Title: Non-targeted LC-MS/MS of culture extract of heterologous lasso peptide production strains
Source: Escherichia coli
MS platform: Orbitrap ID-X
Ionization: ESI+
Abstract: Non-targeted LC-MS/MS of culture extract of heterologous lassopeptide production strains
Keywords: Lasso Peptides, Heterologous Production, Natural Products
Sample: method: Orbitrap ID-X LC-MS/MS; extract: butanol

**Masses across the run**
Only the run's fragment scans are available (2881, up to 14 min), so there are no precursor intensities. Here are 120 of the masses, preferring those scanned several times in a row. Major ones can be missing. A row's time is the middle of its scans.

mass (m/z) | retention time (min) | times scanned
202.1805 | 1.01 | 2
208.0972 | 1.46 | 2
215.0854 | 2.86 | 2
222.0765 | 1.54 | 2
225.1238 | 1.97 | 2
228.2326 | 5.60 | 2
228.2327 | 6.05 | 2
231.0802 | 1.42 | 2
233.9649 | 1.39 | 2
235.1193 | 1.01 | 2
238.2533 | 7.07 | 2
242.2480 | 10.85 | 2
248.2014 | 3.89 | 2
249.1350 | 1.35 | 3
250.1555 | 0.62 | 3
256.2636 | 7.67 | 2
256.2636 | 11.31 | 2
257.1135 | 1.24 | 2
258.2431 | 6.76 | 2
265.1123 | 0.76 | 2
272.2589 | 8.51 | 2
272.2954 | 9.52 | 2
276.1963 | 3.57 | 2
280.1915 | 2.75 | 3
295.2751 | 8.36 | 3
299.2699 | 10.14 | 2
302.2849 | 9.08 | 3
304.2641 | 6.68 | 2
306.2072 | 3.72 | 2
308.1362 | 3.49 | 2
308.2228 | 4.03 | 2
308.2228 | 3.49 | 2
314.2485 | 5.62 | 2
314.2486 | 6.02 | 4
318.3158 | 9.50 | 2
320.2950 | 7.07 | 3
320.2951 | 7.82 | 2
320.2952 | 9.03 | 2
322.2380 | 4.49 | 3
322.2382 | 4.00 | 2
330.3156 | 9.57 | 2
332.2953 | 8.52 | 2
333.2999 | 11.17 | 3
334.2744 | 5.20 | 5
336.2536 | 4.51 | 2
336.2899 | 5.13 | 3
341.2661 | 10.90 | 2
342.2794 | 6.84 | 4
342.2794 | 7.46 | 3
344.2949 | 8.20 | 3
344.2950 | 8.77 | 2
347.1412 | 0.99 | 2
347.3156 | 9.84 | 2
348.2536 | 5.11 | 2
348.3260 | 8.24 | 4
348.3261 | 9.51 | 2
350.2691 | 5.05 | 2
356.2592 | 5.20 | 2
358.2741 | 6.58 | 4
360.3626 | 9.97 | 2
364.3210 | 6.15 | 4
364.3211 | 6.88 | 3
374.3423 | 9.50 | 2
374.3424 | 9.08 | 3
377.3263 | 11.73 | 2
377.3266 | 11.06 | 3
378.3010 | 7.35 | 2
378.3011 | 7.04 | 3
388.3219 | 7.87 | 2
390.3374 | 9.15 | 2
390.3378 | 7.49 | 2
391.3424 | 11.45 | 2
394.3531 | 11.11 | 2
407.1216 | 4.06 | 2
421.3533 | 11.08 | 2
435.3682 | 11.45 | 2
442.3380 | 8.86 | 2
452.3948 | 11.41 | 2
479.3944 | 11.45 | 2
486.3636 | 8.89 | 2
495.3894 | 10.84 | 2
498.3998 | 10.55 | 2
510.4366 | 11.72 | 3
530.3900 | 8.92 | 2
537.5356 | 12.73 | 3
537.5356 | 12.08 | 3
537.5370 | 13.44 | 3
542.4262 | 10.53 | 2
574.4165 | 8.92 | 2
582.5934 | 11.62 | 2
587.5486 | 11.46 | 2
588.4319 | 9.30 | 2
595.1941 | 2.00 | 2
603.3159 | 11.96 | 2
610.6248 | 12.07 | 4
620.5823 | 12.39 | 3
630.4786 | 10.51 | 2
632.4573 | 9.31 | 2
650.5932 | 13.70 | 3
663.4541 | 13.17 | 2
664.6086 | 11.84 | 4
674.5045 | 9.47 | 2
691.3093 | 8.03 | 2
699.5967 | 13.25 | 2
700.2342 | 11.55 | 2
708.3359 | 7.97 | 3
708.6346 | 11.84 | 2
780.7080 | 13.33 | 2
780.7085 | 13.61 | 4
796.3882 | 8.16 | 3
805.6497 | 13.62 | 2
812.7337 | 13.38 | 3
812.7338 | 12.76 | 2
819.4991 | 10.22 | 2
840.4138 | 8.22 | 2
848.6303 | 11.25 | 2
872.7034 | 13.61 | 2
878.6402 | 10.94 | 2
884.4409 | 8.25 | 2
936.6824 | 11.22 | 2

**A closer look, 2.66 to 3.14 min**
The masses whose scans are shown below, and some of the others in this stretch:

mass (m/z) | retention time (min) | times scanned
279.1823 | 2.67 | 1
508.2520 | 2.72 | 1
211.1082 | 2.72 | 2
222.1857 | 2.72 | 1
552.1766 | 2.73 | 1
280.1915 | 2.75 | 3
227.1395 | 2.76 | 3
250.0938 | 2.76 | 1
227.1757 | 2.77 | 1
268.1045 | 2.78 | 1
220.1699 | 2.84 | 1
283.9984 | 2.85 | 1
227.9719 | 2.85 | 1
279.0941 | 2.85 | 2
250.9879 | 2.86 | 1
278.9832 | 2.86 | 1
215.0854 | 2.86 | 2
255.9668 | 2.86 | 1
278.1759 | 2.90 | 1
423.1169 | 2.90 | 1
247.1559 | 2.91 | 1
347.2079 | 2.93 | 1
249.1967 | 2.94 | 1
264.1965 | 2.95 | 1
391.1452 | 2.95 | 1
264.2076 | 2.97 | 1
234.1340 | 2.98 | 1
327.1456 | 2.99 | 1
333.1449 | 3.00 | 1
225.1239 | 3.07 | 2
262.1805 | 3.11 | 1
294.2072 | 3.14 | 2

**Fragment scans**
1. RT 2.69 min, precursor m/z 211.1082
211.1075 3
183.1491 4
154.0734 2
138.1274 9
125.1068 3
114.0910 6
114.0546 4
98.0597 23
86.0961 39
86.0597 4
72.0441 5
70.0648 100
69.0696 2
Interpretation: C10H15N2O3+; most likely C10H14N2O3 as [M+H]+. No structure assigned.
Peak assignments: 211.1075 C10H15N2O3+ precursor; 114.0910 C6H12NO+; 98.0597 C5H8NO+; 86.0961 C5H12N+; 86.0597 C4H8NO+; 72.0441 C3H6NO+; 70.0648 C4H8N+
Possible structures for C10H14N2O3 [M+H]+ (probability): Cyclic-Pro-hyp, O=C1C2CC(O)CN2C(=O)C2CCCN12, p=0.35; not listed, p=0.65

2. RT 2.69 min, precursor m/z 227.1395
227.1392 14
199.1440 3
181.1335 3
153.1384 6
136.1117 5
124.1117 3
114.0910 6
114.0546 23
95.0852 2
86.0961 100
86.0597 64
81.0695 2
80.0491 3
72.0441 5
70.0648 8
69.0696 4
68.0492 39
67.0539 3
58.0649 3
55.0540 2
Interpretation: [M+H]+ of C11H18N2O3. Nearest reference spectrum cyclo(L-Leu-L-4-Hyp), CC(C)CC1NC(=O)C2CC(O)CN2C1=O; the fit is partial, so an isomer is as likely.
Peak assignments: 227.1392 C11H19N2O3+ precursor; 199.1440 C10H19N2O2+; 181.1335 C10H17N2O+; 153.1384 C9H17N2+; 136.1117 C9H14N+; 124.1117 C8H14N+; 114.0910 C6H12NO+; 114.0546 C5H8NO2+; 86.0961 C5H12N+; 86.0597 C4H8NO+; 81.0695 C6H9+; 80.0491 C5H6N+; 72.0441 C3H6NO+; 70.0648 C4H8N+; 69.0696 C5H9+; 68.0492 C4H6N+; 67.0539 C5H7+; 58.0649 C3H8N+

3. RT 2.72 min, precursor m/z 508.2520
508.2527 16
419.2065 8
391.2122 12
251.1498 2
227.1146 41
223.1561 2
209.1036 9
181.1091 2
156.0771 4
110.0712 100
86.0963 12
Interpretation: C22H34N7O7+; most likely C22H33N7O7 as [M+H]+. No structure assigned.
Peak assignments: 508.2527 C22H34N7O7+ precursor; 391.2122 C21H25N7O+•; 227.1146 C11H17NO4+•; 209.1036 C9H13N4O2+; 110.0712 C5H8N3+; 86.0963 C5H12N+
Possible structures for C22H33N7O7 [M+H]+ (probability): CCC(C)C(NC(=O)CNC(=O)C1CCC(=O)N1)C(=O)NC(Cc1cnc[nH]1)C(=O)NC(C)C(=O)O (in silico), p=0.21; not listed, p=0.79

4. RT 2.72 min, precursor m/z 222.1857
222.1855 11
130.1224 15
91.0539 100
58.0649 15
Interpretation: C14H24NO+; most likely C14H24NO as [M]+. No structure assigned.
Peak assignments: 222.1855 C14H24NO+ precursor; 130.1224 C7H16NO+; 91.0539 C7H7+; 58.0649 C3H8N+
Possible structures for C14H24NO [M]+ (probability): C[N+](C)(CCCCCO)Cc1ccccc1 (in silico), p=0.15; not listed, p=0.85

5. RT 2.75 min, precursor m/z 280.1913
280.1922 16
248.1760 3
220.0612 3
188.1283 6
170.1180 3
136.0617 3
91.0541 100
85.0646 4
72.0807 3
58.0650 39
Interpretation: Tentative composition C16H26NO3+.
Peak assignments: 280.1922 C16H26NO3+ precursor; 188.1283 C9H18NO3+; 91.0541 C7H7+; 58.0650 C3H8N+

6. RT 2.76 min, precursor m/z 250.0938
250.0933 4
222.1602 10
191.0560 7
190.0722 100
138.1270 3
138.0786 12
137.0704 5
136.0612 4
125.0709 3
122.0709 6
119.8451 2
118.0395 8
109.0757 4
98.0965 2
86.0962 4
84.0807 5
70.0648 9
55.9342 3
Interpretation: C10H12N5O3+; most likely C10H11N5O3 as [M+H]+. No structure assigned.
Peak assignments: 250.0933 C10H12N5O3+ precursor; 191.0560 C8H7N4O2+; 190.0722 C8H8N5O+; 138.0786 C7H10N2O+•; 137.0704 C7H9N2O+; 122.0709 C6H8N3+; 118.0395 C6H4N3+; 109.0757 C6H9N2+; 70.0648 C4H8N+

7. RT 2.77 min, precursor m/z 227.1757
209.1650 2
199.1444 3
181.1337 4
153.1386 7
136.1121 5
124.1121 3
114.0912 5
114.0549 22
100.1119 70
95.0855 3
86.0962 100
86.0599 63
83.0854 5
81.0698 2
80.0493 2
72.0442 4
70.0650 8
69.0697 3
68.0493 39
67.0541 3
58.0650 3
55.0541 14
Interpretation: Ion formula C12H23N2O2+; adduct and structure open.
Peak assignments: 181.1337 C10H17N2O+; 153.1386 C9H17N2+; 136.1121 C9H14N+; 114.0912 C6H12NO+; 114.0549 C5H8NO2+; 100.1119 C6H14N+; 86.0962 C5H12N+; 86.0599 C4H8NO+; 83.0854 C6H11+; 72.0442 C3H6NO+; 70.0650 C4H8N+; 68.0493 C4H6N+; 55.0541 C4H7+

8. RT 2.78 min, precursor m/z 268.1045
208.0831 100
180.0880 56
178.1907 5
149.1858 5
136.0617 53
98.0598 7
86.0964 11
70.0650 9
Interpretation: C10H14N5O4+; most likely C10H13N5O4 as [M+H]+. No structure assigned.
Peak assignments: 208.0831 C8H10N5O2+; 180.0880 C7H10N5O+; 136.0617 C5H6N5+; 98.0598 C5H8NO+; 70.0650 C4H8N+
Possible structures for C10H13N5O4 [M+H]+ (probability): methyl (2R,3R)-4-(6-aminopurin-9-yl)-2,3-dihydroxybutanoate, COC(=O)C(O)C(O)Cn1cnc2c(N)ncnc21, p=0.07; Adenosine, Nc1ncnc2c1ncn2C1OC(CO)C(O)C1O, p=0.05; CN1CC(C(=O)C(O)CO)=Nc2c1[nH]c(N)nc2=O (in silico), p=0.03; not listed, p=0.85

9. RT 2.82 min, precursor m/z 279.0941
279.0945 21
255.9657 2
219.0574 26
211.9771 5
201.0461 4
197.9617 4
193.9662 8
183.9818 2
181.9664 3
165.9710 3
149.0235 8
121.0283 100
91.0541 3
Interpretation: Ion formula C18H16OP+; adduct and structure open. This scan alone may not settle the call. Much of the strong signal is not assigned to this ion.

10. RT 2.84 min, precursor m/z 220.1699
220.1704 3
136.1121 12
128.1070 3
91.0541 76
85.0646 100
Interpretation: Ion formula C14H22NO+; adduct and structure open.
Peak assignments: 220.1704 C14H22NO+ precursor; 136.1121 C9H14N+; 91.0541 C7H7+; 85.0646 C5H9O+
Possible structures (probability): CC(=O)CCC[N+](C)(C)Cc1ccccc1 as [M]+ (in silico), p=0.14; 5-[benzyl(ethyl)amino]pentan-2-one, CCN(CCCC(C)=O)Cc1ccccc1 as [M+H]+, p=0.12; not listed, p=0.74

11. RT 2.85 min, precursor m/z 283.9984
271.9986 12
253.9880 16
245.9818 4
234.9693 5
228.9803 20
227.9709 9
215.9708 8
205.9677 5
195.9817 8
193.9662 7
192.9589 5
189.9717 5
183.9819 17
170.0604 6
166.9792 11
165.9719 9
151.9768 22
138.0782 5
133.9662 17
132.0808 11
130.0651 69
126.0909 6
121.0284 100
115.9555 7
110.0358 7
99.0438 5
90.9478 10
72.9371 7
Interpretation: Mass differences fit CH2O to 253.9880. No confident formula. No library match.

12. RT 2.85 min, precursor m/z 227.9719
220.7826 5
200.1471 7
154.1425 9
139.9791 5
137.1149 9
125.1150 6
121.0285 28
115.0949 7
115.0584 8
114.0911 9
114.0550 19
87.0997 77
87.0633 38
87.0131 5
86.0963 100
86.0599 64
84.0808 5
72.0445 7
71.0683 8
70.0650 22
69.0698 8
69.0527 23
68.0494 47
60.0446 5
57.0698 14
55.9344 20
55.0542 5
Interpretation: No confident formula. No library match.

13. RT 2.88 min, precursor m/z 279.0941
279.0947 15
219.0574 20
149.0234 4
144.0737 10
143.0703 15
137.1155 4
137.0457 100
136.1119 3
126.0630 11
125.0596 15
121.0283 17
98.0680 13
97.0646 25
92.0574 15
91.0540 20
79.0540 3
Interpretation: Tentative composition C18H16OP+. This scan alone may not settle the call. Much of the strong signal is not assigned to this ion.

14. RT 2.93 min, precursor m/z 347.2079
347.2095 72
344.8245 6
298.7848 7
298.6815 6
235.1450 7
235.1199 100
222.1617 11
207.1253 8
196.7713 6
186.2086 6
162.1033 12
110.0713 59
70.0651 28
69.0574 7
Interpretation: By mass alone: 110.0713 C5H8N3+, 70.0651 C4H8N+. Formula candidates: C18H27N4O3+ 0.50. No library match.

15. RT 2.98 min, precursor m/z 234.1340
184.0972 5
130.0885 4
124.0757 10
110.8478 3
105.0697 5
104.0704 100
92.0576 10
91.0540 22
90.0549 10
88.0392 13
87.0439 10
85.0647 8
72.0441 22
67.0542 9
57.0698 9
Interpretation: C10H20NO5+; most likely C10H19NO5 as [M+H]+. No structure assigned.
Peak assignments: 184.0972 C9H14NO3+; 124.0757 C7H10NO+; 105.0697 C8H9+; 104.0704 C4H10NO2+; 91.0540 C7H7+; 90.0549 C3H8NO2+; 88.0392 C3H6NO2+; 87.0439 C4H7O2+; 85.0647 C5H9O+; 72.0441 C3H6NO+; 67.0542 C5H7+; 57.0698 C4H9+
Possible structures for C10H19NO5 [M+H]+ (probability): Methyl pantothenate, COC(=O)CCNC(=O)C(O)C(C)(C)CO, p=0.43; not listed, p=0.57

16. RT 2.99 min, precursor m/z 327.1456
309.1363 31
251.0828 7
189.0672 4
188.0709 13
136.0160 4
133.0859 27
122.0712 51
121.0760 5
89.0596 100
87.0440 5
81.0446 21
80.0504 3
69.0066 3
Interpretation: By mass alone: 133.0859 C6H13O3+, 122.0712 C6H8N3+, 89.0596 C4H9O2+, 87.0440 C4H7O2+, 81.0446 C4H5N2+. No confident formula. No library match.

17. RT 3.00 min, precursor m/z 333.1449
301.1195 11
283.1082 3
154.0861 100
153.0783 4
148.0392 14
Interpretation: C17H21N2O5+; most likely C17H20N2O5 as [M+H]+. No structure assigned.
Peak assignments: 154.0861 C8H12NO2+; 148.0392 C8H6NO2+

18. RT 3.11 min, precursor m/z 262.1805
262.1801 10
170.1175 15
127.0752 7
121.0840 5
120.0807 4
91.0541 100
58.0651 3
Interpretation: Ion formula C16H24NO2+; adduct and structure open.
Peak assignments: 262.1801 C16H24NO2+ precursor; 170.1175 C9H16NO2+; 127.0752 C7H11O2+; 91.0541 C7H7+

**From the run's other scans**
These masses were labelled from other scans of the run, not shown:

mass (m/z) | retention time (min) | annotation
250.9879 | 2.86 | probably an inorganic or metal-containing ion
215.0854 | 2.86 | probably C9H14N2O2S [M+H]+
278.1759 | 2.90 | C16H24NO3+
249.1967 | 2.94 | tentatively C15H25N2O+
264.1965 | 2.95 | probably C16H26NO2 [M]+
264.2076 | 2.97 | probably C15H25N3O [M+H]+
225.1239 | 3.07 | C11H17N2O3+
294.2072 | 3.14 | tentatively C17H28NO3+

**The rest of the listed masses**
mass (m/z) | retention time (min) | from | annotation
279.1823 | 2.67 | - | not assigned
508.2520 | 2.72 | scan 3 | probably C22H33N7O7 [M+H]+
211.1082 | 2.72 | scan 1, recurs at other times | probably C10H14N2O3 [M+H]+ (perhaps background, or a peak's tail)
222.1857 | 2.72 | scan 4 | probably C14H24NO [M]+
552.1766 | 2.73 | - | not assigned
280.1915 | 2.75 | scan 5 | tentatively C16H26NO3+
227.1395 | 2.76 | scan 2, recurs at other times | tentatively cyclo(L-Leu-L-4-Hyp) or an isomer, C11H18N2O3 [M+H]+ (perhaps background, or a peak's tail)
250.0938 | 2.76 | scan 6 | probably C10H11N5O3 [M+H]+
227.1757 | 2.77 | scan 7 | C12H23N2O2+
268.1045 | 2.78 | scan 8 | probably C10H13N5O4 [M+H]+
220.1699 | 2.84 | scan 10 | C14H22NO+
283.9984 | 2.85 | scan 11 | not assigned
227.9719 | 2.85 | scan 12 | not assigned
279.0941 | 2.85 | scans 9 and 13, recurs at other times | probably C18H16OP+ (the spectrum may be mixed) (perhaps background, or a peak's tail)
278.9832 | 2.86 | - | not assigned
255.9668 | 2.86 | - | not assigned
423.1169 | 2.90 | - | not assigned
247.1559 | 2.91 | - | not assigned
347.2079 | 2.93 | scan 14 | not assigned
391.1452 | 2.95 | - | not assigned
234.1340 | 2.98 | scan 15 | probably C10H19NO5 [M+H]+
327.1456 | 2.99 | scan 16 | not assigned
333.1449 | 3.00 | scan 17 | probably C17H20N2O5 [M+H]+
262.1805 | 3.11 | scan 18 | C16H24NO2+